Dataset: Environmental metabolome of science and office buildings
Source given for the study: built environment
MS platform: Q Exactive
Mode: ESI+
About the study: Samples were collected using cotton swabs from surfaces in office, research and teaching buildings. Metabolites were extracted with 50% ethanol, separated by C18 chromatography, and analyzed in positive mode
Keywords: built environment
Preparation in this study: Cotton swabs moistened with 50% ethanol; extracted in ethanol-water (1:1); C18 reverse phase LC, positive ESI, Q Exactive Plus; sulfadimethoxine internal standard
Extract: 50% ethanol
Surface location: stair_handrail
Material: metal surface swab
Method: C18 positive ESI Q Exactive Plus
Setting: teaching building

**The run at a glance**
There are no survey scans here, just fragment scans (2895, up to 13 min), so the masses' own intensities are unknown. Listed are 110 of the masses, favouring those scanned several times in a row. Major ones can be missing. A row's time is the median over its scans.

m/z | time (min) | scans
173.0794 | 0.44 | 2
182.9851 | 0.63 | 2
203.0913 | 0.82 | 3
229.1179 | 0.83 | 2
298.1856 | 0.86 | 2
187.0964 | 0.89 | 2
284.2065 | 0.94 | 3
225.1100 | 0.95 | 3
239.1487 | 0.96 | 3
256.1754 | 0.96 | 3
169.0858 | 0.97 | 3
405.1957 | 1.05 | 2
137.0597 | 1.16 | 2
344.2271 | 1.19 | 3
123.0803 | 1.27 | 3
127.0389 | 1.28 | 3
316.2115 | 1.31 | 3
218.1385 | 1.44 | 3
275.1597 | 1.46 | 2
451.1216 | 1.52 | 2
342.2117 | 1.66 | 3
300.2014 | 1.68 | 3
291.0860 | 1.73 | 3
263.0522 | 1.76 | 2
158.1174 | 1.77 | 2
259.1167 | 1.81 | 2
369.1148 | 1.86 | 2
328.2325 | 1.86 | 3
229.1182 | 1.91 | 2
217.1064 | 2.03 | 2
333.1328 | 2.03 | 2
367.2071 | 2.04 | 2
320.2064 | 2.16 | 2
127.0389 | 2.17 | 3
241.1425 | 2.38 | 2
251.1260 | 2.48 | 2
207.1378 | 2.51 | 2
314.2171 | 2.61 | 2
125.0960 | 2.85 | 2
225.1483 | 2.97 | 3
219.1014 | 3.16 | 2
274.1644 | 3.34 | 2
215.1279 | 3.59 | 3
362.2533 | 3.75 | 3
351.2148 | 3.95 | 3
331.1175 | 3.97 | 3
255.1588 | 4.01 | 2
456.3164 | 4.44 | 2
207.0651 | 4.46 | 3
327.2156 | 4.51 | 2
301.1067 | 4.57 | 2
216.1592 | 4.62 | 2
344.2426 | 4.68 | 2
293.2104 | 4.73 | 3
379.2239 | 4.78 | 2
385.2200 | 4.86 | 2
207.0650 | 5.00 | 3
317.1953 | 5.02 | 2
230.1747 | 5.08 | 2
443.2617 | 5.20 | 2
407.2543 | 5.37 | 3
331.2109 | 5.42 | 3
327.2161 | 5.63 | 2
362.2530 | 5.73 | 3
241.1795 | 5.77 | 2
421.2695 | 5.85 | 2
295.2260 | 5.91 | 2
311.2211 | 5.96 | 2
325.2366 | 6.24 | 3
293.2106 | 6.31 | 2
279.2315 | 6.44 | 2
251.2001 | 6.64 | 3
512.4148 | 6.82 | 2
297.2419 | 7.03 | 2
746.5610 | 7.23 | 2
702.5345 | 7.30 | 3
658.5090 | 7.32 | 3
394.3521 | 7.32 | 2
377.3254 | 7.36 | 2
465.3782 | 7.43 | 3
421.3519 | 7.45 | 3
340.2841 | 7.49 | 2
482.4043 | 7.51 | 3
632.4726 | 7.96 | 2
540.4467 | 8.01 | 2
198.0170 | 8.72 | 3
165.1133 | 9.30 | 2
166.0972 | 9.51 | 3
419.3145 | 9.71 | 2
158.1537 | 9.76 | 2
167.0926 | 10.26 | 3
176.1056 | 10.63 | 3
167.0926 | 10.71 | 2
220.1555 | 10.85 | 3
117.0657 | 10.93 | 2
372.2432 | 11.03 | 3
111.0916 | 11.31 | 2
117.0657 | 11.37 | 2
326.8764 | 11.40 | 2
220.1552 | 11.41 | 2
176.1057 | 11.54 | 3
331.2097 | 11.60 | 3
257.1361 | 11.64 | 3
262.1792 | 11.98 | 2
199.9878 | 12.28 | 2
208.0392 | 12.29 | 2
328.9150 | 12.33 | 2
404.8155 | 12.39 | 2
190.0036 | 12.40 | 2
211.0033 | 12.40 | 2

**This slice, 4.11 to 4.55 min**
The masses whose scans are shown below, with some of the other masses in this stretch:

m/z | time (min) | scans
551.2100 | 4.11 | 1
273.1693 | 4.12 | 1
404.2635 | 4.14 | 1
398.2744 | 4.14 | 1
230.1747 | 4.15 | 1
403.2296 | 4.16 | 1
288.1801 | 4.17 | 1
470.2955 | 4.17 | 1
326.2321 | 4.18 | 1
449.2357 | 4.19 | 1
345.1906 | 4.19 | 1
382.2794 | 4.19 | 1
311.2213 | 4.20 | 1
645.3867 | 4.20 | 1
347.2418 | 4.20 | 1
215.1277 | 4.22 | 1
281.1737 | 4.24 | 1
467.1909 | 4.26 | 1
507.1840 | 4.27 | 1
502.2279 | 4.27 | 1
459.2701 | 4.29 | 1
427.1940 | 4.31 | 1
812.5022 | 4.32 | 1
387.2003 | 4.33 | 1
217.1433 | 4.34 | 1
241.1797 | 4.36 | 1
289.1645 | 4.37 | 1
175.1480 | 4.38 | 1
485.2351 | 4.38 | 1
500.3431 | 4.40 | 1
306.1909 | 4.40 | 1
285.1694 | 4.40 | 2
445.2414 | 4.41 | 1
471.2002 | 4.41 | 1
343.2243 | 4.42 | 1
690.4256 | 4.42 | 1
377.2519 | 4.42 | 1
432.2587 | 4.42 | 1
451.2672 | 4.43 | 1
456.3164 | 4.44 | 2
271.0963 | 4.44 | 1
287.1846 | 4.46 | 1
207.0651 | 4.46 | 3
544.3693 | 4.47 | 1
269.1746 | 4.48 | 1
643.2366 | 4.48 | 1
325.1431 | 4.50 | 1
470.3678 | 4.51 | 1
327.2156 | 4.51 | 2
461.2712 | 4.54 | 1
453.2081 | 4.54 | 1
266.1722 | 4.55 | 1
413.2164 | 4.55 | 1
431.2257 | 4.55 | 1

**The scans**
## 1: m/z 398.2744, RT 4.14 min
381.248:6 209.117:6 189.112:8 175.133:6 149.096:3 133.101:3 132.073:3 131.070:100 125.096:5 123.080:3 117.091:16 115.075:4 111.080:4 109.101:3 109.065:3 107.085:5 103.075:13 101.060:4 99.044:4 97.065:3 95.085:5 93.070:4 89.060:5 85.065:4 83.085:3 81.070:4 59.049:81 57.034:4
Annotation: Ion C18H40NO8+, likely [M+NH4]+ of C18H36O8; structure open. Class: Organooxygen compounds.
Peak assignments: 381.248 = C18H37O8+ (loss of NH3) | 209.117 = C12H17O3+ | 189.112 = C9H17O4+ | 175.133 = C9H19O3+ | 131.070 = C6H11O3+ | 125.096 = C8H13O+ | 117.091 = C6H13O2+ | 111.080 = C7H11O+ | 107.085 = C8H11+ | 103.075 = C5H11O2+ | 101.060 = C5H9O2+ | 99.044 = C5H7O2+ | 95.085 = C7H11+ | 93.070 = C7H9+ | 89.060 = C4H9O2+ | 85.065 = C5H9O+ | 81.070 = C6H9+ | 59.049 = C3H7O+
Structure candidates for C18H36O8 [M+NH4]+, most likely first: CC(O)COC(C)COC(C)COC(C)COC(C)COC(C)C(=O)O (in silico) (0.20) | CC(O)COC(C)COC(C)COC(C)C(=O)OC(C)COC(C)CO (0.03) | not listed (0.77)

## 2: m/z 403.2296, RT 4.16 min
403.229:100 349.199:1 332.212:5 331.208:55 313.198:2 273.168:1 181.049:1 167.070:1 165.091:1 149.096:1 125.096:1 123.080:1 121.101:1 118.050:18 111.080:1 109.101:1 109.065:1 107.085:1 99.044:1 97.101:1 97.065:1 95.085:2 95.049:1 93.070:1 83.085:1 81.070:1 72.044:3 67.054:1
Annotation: Elutes with scan 1, and the two masses fit one molecule, C18H36O8, as [M+NH4]+ there and [M+Na]+ here. The ion is then C18H36NaO8+.
Peak assignments: 403.229 = C18H36NaO8+ precursor | 331.208 = C15H32NaO6+ (loss of C3H4O2)

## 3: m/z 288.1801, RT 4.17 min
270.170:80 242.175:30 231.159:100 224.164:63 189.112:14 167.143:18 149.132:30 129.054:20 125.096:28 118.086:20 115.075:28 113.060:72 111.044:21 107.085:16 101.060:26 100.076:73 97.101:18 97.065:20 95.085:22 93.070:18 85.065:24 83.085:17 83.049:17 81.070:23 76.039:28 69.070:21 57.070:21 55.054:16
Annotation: Ion C14H26NO5+, likely [M+H]+ of C14H25NO5; structure open. Class: Carboxylic acids and derivatives.
Peak assignments: 270.170 = C14H24NO4+ (loss of H2O) | 242.175 = C13H24NO3+ (loss of CH2O2) | 231.159 = C12H23O4+ (loss of C2H3NO) | 224.164 = C13H22NO2+ (loss of CH2O2 + H2O) | 189.112 = C9H17O4+ (loss of C5H9NO) | 167.143 = C11H19O+ | 149.132 = C11H17+ | 129.054 = C6H9O3+ | 125.096 = C8H13O+ | 118.086 = C5H12NO2+ | 115.075 = C6H11O2+ | 113.060 = C6H9O2+ | 111.044 = C6H7O2+ | 107.085 = C8H11+ | 101.060 = C5H9O2+ | 100.076 = C5H10NO+ | 97.101 = C7H13+ | 97.065 = C6H9O+ | 95.085 = C7H11+ | 93.070 = C7H9+ | 85.065 = C5H9O+ | 83.085 = C6H11+ | 83.049 = C5H7O+ | 81.070 = C6H9+ | 76.039 = C2H6NO2+ | 69.070 = C5H9+ | 57.070 = C4H9+ | 55.054 = C4H7+
Structure candidates for C14H25NO5 [M+H]+, most likely first: O=C(O)CCCCCCCCCCC(=O)NCC(=O)O (in silico) (0.18) | not listed (0.82)

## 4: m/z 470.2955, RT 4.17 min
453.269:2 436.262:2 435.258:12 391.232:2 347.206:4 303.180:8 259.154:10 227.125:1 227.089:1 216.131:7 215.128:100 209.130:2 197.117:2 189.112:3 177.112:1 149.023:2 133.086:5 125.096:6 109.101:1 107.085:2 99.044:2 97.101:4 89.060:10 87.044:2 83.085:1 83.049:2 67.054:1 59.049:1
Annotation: Ion C21H44NO10+, likely [M+NH4]+ of C21H40O10; structure open.
Peak assignments: 435.258 = C21H39O9+ (loss of H2O + NH3) | 215.128 = C11H19O4+ | 133.086 = C6H13O3+ | 125.096 = C8H13O+ | 89.060 = C4H9O2+
Structure candidates for C21H40O10 [M+NH4]+, most likely first: O=C(O)CCCCCCCC(=O)OCCOCCOCCOCCOCCOCCO (in silico) (0.19) | not listed (0.81)

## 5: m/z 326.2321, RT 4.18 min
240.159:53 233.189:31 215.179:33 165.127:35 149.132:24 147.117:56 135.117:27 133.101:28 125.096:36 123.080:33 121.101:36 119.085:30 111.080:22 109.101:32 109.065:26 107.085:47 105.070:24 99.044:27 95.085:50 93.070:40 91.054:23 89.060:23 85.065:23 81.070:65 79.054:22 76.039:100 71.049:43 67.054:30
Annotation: Composition C18H32NO4+; not identified further. This ion alone may not settle the call.
Peak assignments: 240.159 = C13H22NO3+ (loss of C5H10O) | 233.189 = C16H25O+ (loss of C2H7NO3) | 215.179 = C16H23+ | 165.127 = C11H17O+ | 149.132 = C11H17+ | 147.117 = C11H15+ | 135.117 = C10H15+ | 133.101 = C10H13+ | 125.096 = C8H13O+ | 123.080 = C8H11O+ | 121.101 = C9H13+ | 119.085 = C9H11+ | 111.080 = C7H11O+ | 109.101 = C8H13+ | 109.065 = C7H9O+ | 107.085 = C8H11+ | 105.070 = C8H9+ | 99.044 = C5H7O2+ | 95.085 = C7H11+ | 93.070 = C7H9+ | 91.054 = C7H7+ | 85.065 = C5H9O+ | 81.070 = C6H9+ | 79.054 = C6H7+ | 76.039 = C2H6NO2+ | 71.049 = C4H7O+ | 67.054 = C5H7+

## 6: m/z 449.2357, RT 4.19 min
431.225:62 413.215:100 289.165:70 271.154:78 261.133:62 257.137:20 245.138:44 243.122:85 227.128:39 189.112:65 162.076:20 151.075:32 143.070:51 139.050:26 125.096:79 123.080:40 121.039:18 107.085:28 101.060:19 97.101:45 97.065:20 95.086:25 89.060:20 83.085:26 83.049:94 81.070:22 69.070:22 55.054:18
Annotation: Mass differences fit H2O to 431.225, 2 H2O to 413.215. Candidate ion formulas, none certain: C19H38NaO10+, score 0.51; C17H33N6O8+, score 0.22. The first would be C19H38O10 as [M+Na]+. If C19H38NaO10+: fragments: 431.225 C19H36NaO9+, 289.165 C14H25O6+, 261.133 C12H21O6+, 245.138 C12H21O5+, 243.122 C12H19O5+, 227.128 C12H19O4+, 189.112 C9H17O4+, 151.075 C9H11O2+, 143.070 C7H11O3+, 125.096 C8H13O+, 123.080 C8H11O+, 107.085 C8H11+, 101.060 C5H9O2+, 97.101 C7H13+, 97.065 C6H9O+, 95.086 C7H11+, 89.060 C4H9O2+, 83.085 C6H11+, 83.049 C5H7O+, 81.070 C6H9+, 69.070 C5H9+, 55.054 C4H7+. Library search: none.

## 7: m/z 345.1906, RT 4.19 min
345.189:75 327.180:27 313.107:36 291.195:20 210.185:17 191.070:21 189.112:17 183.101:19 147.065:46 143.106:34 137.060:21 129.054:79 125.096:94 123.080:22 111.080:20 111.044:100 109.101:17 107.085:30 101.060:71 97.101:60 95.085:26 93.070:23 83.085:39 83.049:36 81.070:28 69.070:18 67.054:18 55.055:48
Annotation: Tentative composition C17H29O7+.
Peak assignments: 345.189 = C17H29O7+ precursor | 327.180 = C17H27O6+ (loss of H2O) | 189.112 = C9H17O4+ | 183.101 = C10H15O3+ | 147.065 = C6H11O4+ | 143.106 = C8H15O2+ | 137.060 = C8H9O2+ | 129.054 = C6H9O3+ | 125.096 = C8H13O+ | 123.080 = C8H11O+ | 111.080 = C7H11O+ | 111.044 = C6H7O2+ | 109.101 = C8H13+ | 107.085 = C8H11+ | 101.060 = C5H9O2+ | 97.101 = C7H13+ | 95.085 = C7H11+ | 93.070 = C7H9+ | 83.085 = C6H11+ | 83.049 = C5H7O+ | 81.070 = C6H9+ | 69.070 = C5H9+ | 67.054 = C5H7+ | 55.055 = C4H7+

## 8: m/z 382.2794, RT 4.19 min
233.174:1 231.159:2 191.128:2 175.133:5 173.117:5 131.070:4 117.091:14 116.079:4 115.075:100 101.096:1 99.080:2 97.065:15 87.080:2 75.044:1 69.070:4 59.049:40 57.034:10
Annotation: Ion C18H40NO7+, likely [M+NH4]+ of C18H36O7; structure open. Class: Organooxygen compounds.
Peak assignments: 175.133 = C9H19O3+ | 173.117 = C9H17O3+ | 117.091 = C6H13O2+ | 115.075 = C6H11O2+ | 97.065 = C6H9O+ | 69.070 = C5H9+ | 59.049 = C3H7O+ | 57.034 = C3H5O+

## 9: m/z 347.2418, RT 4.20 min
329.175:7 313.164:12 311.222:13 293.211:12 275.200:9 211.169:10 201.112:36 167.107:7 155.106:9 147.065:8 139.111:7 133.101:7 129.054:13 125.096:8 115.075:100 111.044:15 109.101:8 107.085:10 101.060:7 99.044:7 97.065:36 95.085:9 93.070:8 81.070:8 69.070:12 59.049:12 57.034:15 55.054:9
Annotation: Tentative composition C18H35O6+.
Peak assignments: 311.222 = C18H31O4+ (loss of 2 H2O) | 293.211 = C18H29O3+ (loss of 3 H2O) | 275.200 = C18H27O2+ | 211.169 = C13H23O2+ | 201.112 = C10H17O4+ | 167.107 = C10H15O2+ | 155.106 = C9H15O2+ | 147.065 = C6H11O4+ | 139.111 = C9H15O+ | 133.101 = C10H13+ | 129.054 = C6H9O3+ | 125.096 = C8H13O+ | 115.075 = C6H11O2+ | 111.044 = C6H7O2+ | 109.101 = C8H13+ | 107.085 = C8H11+ | 101.060 = C5H9O2+ | 99.044 = C5H7O2+ | 97.065 = C6H9O+ | 95.085 = C7H11+ | 93.070 = C7H9+ | 81.070 = C6H9+ | 69.070 = C5H9+ | 59.049 = C3H7O+ | 57.034 = C3H5O+ | 55.054 = C4H7+
Structure candidates for C18H34O6 [M+H]+, most likely first: Phloionic acid, O=C(O)CCCCCCCC(O)C(O)CCCCCCCC(=O)O (0.14) | not listed (0.86)

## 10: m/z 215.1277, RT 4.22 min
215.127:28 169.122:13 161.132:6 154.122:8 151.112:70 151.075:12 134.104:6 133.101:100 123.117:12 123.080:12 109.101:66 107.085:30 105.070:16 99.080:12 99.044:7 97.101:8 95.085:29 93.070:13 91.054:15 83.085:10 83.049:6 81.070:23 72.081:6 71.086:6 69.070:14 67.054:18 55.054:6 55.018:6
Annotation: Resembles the [M+H]+ spectrum of FA 12:2;O2 (m/z 229.1434); the precursor differs by -CH2. So [M+H]+ of C11H18O4. Likely change: one CH2 fewer (demethylated form or lower homolog). The link is tentative.
Peak assignments: 215.127 = C11H19O4+ precursor | 169.122 = C10H17O2+ (loss of CH2O2) | 151.112 = C10H15O+ (loss of CH2O2 + H2O) | 133.101 = C10H13+ | 123.117 = C9H15+ (loss of C2H4O4) | 123.080 = C8H11O+ (loss of C3H8O3) | 109.101 = C8H13+ | 107.085 = C8H11+ | 105.070 = C8H9+ | 99.080 = C6H11O+ | 99.044 = C5H7O2+ | 95.085 = C7H11+ | 93.070 = C7H9+ | 91.054 = C7H7+ | 83.085 = C6H11+ | 83.049 = C5H7O+ | 81.070 = C6H9+ | 69.070 = C5H9+ | 67.054 = C5H7+ | 55.054 = C4H7+ | 55.018 = C3H3O+

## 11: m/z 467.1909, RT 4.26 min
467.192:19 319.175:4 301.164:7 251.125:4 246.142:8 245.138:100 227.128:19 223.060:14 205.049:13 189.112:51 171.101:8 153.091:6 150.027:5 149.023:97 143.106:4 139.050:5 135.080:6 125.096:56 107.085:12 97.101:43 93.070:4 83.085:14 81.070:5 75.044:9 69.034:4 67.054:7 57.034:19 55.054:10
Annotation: Formula only (level 4): ion C23H31O10+; adduct uncertain.
Peak assignments: 467.192 = C23H31O10+ precursor | 301.164 = C15H25O6+ | 245.138 = C12H21O5+ | 227.128 = C12H19O4+ | 223.060 = C11H11O5+ | 205.049 = C11H9O4+ | 189.112 = C9H17O4+ | 171.101 = C9H15O3+ | 153.091 = C9H13O2+ | 149.023 = C8H5O3+ | 135.080 = C9H11O+ | 125.096 = C8H13O+ | 107.085 = C8H11+ | 97.101 = C7H13+ | 83.085 = C6H11+ | 81.070 = C6H9+ | 75.044 = C3H7O2+ | 67.054 = C5H7+ | 57.034 = C3H5O+ | 55.054 = C4H7+

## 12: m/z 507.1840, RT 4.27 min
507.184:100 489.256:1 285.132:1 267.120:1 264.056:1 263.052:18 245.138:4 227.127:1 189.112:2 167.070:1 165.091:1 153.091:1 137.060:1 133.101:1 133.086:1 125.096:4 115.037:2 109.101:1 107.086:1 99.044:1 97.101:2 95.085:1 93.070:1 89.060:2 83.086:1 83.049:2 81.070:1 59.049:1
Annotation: Ion C23H32NaO11+, likely [M+Na]+ of C23H32O11; structure open. This ion alone may not settle the call.
Peak assignments: 507.184 = C23H32NaO11+ precursor | 267.120 = C12H20NaO5+ | 263.052 = C11H12NaO6+ | 245.138 = C12H21O5+ | 227.127 = C12H19O4+ | 189.112 = C9H17O4+ | 167.070 = C9H11O3+ | 165.091 = C10H13O2+ | 153.091 = C9H13O2+ | 137.060 = C8H9O2+ | 133.101 = C10H13+ | 133.086 = C6H13O3+ | 125.096 = C8H13O+ | 115.037 = C3H8NaO3+ | 109.101 = C8H13+ | 107.086 = C8H11+ | 99.044 = C5H7O2+ | 97.101 = C7H13+ | 95.085 = C7H11+ | 93.070 = C7H9+ | 89.060 = C4H9O2+ | 83.086 = C6H11+ | 83.049 = C5H7O+ | 81.070 = C6H9+ | 59.049 = C3H7O+

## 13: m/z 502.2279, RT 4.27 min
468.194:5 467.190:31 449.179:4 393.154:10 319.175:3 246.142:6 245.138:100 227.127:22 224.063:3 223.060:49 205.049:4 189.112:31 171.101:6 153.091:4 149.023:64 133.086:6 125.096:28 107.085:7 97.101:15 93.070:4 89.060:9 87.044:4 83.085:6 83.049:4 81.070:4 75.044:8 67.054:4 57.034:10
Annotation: Comes out with scan 12, and together they fit one molecule, C23H32O11, as [M+Na]+ there and [M+NH4]+ here. The ion is then C23H36NO11+.
Peak assignments: 467.190 = C23H31O10+ (loss of H2O + NH3) | 393.154 = C20H25O8+ | 245.138 = C12H21O5+ | 227.127 = C12H19O4+ | 223.060 = C11H11O5+ | 205.049 = C11H9O4+ | 189.112 = C9H17O4+ | 171.101 = C9H15O3+ | 149.023 = C8H5O3+ | 133.086 = C6H13O3+ | 125.096 = C8H13O+ | 107.085 = C8H11+ | 97.101 = C7H13+ | 89.060 = C4H9O2+ | 87.044 = C4H7O2+ | 83.085 = C6H11+ | 81.070 = C6H9+ | 75.044 = C3H7O2+ | 67.054 = C5H7+ | 57.034 = C3H5O+

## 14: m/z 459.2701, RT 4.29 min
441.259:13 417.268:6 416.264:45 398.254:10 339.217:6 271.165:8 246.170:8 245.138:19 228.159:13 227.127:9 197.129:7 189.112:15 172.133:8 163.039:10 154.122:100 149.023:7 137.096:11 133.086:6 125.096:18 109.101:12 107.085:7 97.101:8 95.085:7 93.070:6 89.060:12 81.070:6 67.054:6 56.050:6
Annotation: Ion C22H39N2O8+, likely [M+H]+ of C22H38N2O8; structure open.
Peak assignments: 441.259 = C22H37N2O7+ (loss of H2O) | 416.264 = C21H38NO7+ (loss of HNCO) | 398.254 = C21H36NO6+ (loss of CH3NO2) | 339.217 = C19H31O5+ | 271.165 = C13H23N2O4+ | 246.170 = C12H24NO4+ | 245.138 = C12H21O5+ | 228.159 = C12H22NO3+ | 227.127 = C12H19O4+ | 197.129 = C10H17N2O2+ | 189.112 = C9H17O4+ | 172.133 = C9H18NO2+ | 163.039 = C9H7O3+ | 154.122 = C9H16NO+ | 149.023 = C8H5O3+ | 137.096 = C9H13O+ | 133.086 = C6H13O3+ | 125.096 = C8H13O+ | 109.101 = C8H13+ | 107.085 = C8H11+ | 97.101 = C7H13+ | 95.085 = C7H11+ | 93.070 = C7H9+ | 89.060 = C4H9O2+ | 81.070 = C6H9+ | 67.054 = C5H7+ | 56.050 = C3H6N+

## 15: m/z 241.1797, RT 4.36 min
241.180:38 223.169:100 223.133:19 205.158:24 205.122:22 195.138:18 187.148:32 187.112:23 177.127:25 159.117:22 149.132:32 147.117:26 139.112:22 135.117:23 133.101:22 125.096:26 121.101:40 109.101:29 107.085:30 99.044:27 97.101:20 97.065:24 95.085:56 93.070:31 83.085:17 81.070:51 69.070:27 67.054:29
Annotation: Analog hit: FA 18:2;O3 | [M+H-H2O]+ | delta -70.0419 | -C4H6O. That gives C14H25O3+. The link is tentative.
Peak assignments: 241.180 = C14H25O3+ precursor | 223.169 = C14H23O2+ (loss of H2O) | 205.158 = C14H21O+ (loss of 2 H2O) | 195.138 = C12H19O2+ (loss of C2H6O) | 187.148 = C14H19+ (loss of 3 H2O) | 177.127 = C12H17O+ | 159.117 = C12H15+ | 149.132 = C11H17+ (loss of C3H8O3) | 147.117 = C11H15+ | 135.117 = C10H15+ | 125.096 = C8H13O+ | 121.101 = C9H13+ | 109.101 = C8H13+ | 107.085 = C8H11+ | 97.101 = C7H13+ | 97.065 = C6H9O+ | 95.085 = C7H11+ | 93.070 = C7H9+ | 83.085 = C6H11+ | 81.070 = C6H9+ | 69.070 = C5H9+ | 67.054 = C5H7+

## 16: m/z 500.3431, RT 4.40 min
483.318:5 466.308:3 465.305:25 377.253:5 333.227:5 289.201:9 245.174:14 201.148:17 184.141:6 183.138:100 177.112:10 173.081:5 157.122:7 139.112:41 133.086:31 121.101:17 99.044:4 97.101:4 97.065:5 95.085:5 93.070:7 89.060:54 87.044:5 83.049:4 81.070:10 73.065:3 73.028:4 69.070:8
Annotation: Ion C23H50NO10+, likely [M+NH4]+ of C23H46O10; structure open.
Peak assignments: 465.305 = C23H45O9+ (loss of H2O + NH3) | 245.174 = C13H25O4+ | 201.148 = C11H21O3+ | 183.138 = C11H19O2+ | 177.112 = C8H17O4+ | 173.081 = C8H13O4+ | 157.122 = C9H17O2+ | 139.112 = C9H15O+ | 133.086 = C6H13O3+ | 121.101 = C9H13+ | 99.044 = C5H7O2+ | 97.101 = C7H13+ | 97.065 = C6H9O+ | 95.085 = C7H11+ | 93.070 = C7H9+ | 89.060 = C4H9O2+ | 87.044 = C4H7O2+ | 81.070 = C6H9+ | 69.070 = C5H9+

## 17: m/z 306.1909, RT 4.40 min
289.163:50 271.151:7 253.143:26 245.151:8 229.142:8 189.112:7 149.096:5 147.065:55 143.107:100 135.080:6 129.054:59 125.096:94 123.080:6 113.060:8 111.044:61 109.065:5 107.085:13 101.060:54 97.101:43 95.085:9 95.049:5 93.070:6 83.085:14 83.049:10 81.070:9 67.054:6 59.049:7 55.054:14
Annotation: Composition C14H28NO6+; not identified further.
Peak assignments: 289.163 = C14H25O6+ (loss of NH3) | 253.143 = C14H21O4+ (loss of 2 H2O + NH3) | 229.142 = C12H21O4+ (loss of C2H7NO2) | 189.112 = C9H17O4+ | 149.096 = C10H13O+ | 147.065 = C6H11O4+ | 143.107 = C8H15O2+ | 135.080 = C9H11O+ | 129.054 = C6H9O3+ | 125.096 = C8H13O+ | 123.080 = C8H11O+ | 113.060 = C6H9O2+ | 111.044 = C6H7O2+ | 109.065 = C7H9O+ | 107.085 = C8H11+ | 101.060 = C5H9O2+ | 97.101 = C7H13+ | 95.085 = C7H11+ | 95.049 = C6H7O+ | 93.070 = C7H9+ | 83.085 = C6H11+ | 83.049 = C5H7O+ | 81.070 = C6H9+ | 67.054 = C5H7+ | 59.049 = C3H7O+ | 55.054 = C4H7+

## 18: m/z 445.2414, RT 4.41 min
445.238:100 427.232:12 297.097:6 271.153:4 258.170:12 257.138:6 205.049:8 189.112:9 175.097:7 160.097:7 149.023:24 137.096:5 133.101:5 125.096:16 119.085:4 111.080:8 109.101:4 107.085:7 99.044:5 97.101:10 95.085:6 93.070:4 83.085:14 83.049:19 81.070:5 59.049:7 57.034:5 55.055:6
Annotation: Mass differences fit H2O to 427.232. By mass alone: 160.097 C7H14NO3+, 137.096 C9H13O+, 133.101 C10H13+, 125.096 C8H13O+, 119.085 C9H11+, 111.080 C7H11O+, 109.101 C8H13+, 107.085 C8H11+, 99.044 C5H7O2+, 97.101 C7H13+, 95.085 C7H11+, 93.070 C7H9+, 83.085 C6H11+, 83.049 C5H7O+, 81.070 C6H9+, 59.049 C3H7O+, 57.034 C3H5O+, 55.055 C4H7+. Candidate ion formulas, none certain: C21H34N4NaO5+, score 0.17. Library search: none.

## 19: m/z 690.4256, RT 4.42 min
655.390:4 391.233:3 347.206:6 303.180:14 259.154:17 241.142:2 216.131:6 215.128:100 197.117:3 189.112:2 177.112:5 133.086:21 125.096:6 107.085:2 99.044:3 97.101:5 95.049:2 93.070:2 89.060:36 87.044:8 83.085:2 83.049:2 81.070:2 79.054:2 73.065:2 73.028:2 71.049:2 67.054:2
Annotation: Ion C31H64NO15+, likely [M+NH4]+ of C31H60O15; structure open.
Peak assignments: 655.390 = C31H59O14+ (loss of H2O + NH3) | 347.206 = C17H31O7+ | 303.180 = C15H27O6+ | 259.154 = C13H23O5+ | 215.128 = C11H19O4+ | 177.112 = C8H17O4+ | 133.086 = C6H13O3+ | 125.096 = C8H13O+ | 97.101 = C7H13+ | 89.060 = C4H9O2+ | 87.044 = C4H7O2+
Structure candidates for C31H60O15 [M+NH4]+, most likely first: O=C(O)CCCCCCCC(=O)OCCOCCOCCOCCOCCOCCOCCOCCOCCOCCOCCO (in silico) (0.20) | not listed (0.80)

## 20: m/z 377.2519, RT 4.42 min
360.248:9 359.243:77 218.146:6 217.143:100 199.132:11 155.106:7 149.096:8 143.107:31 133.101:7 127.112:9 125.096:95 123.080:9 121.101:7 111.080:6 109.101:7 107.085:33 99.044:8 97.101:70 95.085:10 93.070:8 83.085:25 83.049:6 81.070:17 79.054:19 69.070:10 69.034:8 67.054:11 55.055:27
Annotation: Tentative composition C19H37O7+.
Peak assignments: 359.243 = C19H35O6+ (loss of H2O) | 217.143 = C11H21O4+ | 199.132 = C11H19O3+ | 155.106 = C9H15O2+ | 149.096 = C10H13O+ | 143.107 = C8H15O2+ | 133.101 = C10H13+ | 127.112 = C8H15O+ | 125.096 = C8H13O+ | 123.080 = C8H11O+ | 121.101 = C9H13+ | 111.080 = C7H11O+ | 109.101 = C8H13+ | 107.085 = C8H11+ | 99.044 = C5H7O2+ | 97.101 = C7H13+ | 95.085 = C7H11+ | 93.070 = C7H9+ | 83.085 = C6H11+ | 83.049 = C5H7O+ | 81.070 = C6H9+ | 79.054 = C6H7+ | 69.070 = C5H9+ | 69.034 = C4H5O+ | 67.054 = C5H7+ | 55.055 = C4H7+

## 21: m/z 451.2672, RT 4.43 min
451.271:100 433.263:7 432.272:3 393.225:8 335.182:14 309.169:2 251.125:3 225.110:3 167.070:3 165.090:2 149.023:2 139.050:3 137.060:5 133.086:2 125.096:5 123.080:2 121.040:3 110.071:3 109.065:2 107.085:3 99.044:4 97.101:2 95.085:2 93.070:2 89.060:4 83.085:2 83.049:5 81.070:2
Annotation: By mass alone: 139.050 C6H7N2O2+, 137.060 C8H9O2+, 133.086 C6H13O3+, 125.096 C8H13O+, 123.080 C8H11O+, 110.071 C5H8N3+, 109.065 C7H9O+, 107.085 C8H11+, 99.044 C5H7O2+, 97.101 C7H13+, 95.085 C7H11+, 93.070 C7H9+, 89.060 C4H9O2+, 83.085 C6H11+, 83.049 C5H7O+, 81.070 C6H9+. No confident formula. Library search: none.

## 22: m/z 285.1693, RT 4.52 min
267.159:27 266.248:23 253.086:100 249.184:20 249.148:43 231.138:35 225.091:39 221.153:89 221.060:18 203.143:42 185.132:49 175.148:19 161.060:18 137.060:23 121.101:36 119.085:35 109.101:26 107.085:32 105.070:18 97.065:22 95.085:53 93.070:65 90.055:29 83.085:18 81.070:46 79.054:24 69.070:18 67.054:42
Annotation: Ion C15H25O5+, likely [M+H]+ of C15H24O5; structure open.
Peak assignments: 267.159 = C15H23O4+ (loss of H2O) | 249.148 = C15H21O3+ (loss of 2 H2O) | 231.138 = C15H19O2+ (loss of 3 H2O) | 221.153 = C14H21O2+ (loss of CH2O2 + H2O) | 203.143 = C14H19O+ | 185.132 = C14H17+ | 175.148 = C13H19+ | 137.060 = C8H9O2+ | 121.101 = C9H13+ | 119.085 = C9H11+ | 109.101 = C8H13+ | 107.085 = C8H11+ | 105.070 = C8H9+ | 97.065 = C6H9O+ | 95.085 = C7H11+ | 93.070 = C7H9+ | 83.085 = C6H11+ | 81.070 = C6H9+ | 79.054 = C6H7+ | 69.070 = C5H9+ | 67.054 = C5H7+

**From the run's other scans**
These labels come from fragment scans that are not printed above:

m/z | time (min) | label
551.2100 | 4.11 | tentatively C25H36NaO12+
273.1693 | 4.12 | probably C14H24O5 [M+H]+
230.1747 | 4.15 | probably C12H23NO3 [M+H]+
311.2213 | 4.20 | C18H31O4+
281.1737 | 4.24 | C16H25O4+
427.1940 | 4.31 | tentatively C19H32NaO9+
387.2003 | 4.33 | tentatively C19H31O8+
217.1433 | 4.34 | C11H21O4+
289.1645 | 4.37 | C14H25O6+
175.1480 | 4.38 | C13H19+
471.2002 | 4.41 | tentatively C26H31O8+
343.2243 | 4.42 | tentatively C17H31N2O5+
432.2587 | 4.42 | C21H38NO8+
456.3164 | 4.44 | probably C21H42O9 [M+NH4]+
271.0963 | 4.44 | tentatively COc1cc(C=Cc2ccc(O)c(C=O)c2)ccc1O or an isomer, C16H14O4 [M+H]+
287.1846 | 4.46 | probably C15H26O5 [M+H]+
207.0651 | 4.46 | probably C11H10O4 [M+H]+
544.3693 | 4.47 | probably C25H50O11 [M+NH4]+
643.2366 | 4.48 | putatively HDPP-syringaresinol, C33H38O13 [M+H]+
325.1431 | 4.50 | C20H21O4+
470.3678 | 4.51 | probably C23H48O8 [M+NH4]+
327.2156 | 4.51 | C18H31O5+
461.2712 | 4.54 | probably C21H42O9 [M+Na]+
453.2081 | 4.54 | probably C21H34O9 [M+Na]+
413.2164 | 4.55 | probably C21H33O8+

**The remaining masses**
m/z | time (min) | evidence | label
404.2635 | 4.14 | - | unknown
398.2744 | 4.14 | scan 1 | probably C18H36O8 [M+NH4]+
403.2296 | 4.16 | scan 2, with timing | probably [M+Na]+ of the molecule that gives 398.2744 (C18H36O8)
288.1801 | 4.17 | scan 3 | probably C14H25NO5 [M+H]+
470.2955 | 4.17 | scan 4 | probably C21H40O10 [M+NH4]+
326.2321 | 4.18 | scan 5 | probably C18H32NO4+
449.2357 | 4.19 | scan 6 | unknown
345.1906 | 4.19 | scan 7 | tentatively C17H29O7+
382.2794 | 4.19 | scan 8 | probably C18H36O7 [M+NH4]+
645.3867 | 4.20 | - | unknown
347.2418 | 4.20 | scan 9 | tentatively C18H35O6+
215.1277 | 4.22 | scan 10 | probably C11H18O4 [M+H]+
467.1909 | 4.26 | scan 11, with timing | probably [M+H-H2O]+ of the molecule that gives 502.2279 (C23H32O11)
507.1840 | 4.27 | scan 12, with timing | probably [M+Na]+ of the molecule that gives 502.2279 (C23H32O11)
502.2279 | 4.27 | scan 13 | probably C23H32O11 [M+NH4]+
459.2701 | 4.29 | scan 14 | probably C22H38N2O8 [M+H]+
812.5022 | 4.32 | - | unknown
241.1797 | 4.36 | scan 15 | C14H25O3+
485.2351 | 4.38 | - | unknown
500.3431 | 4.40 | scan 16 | probably C23H46O10 [M+NH4]+
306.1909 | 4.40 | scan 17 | C14H28NO6+
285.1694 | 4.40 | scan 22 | probably C15H24O5 [M+H]+
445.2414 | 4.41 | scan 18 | unknown
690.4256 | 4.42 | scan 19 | probably C31H60O15 [M+NH4]+
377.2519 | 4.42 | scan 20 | tentatively C19H37O7+
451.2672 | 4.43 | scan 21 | unknown
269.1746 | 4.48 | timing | probably [M+H-H2O]+ of the molecule that gives 287.1846 (C15H26O5)
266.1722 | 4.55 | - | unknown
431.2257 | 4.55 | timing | probably [M+H]+ of the molecule that gives 453.2081 (C21H34O9)

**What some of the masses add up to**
- At 4.14 min, 2 masses probably come from one molecule, C18H36O8: 398.2744 [M+NH4]+ and 403.2296 [M+Na]+.
- At 4.27 min, 3 masses probably come from one molecule, C23H32O11: 502.2279 [M+NH4]+, 507.1840 [M+Na]+ and 467.1909 [M+H-H2O]+.
- At 4.46 min, 2 masses probably come from one molecule, C15H26O5: 287.1846 [M+H]+ and 269.1746 [M+H-H2O]+.
- At 4.54 min, 2 masses probably come from one molecule, C21H34O9: 453.2081 [M+Na]+ and 431.2257 [M+H]+.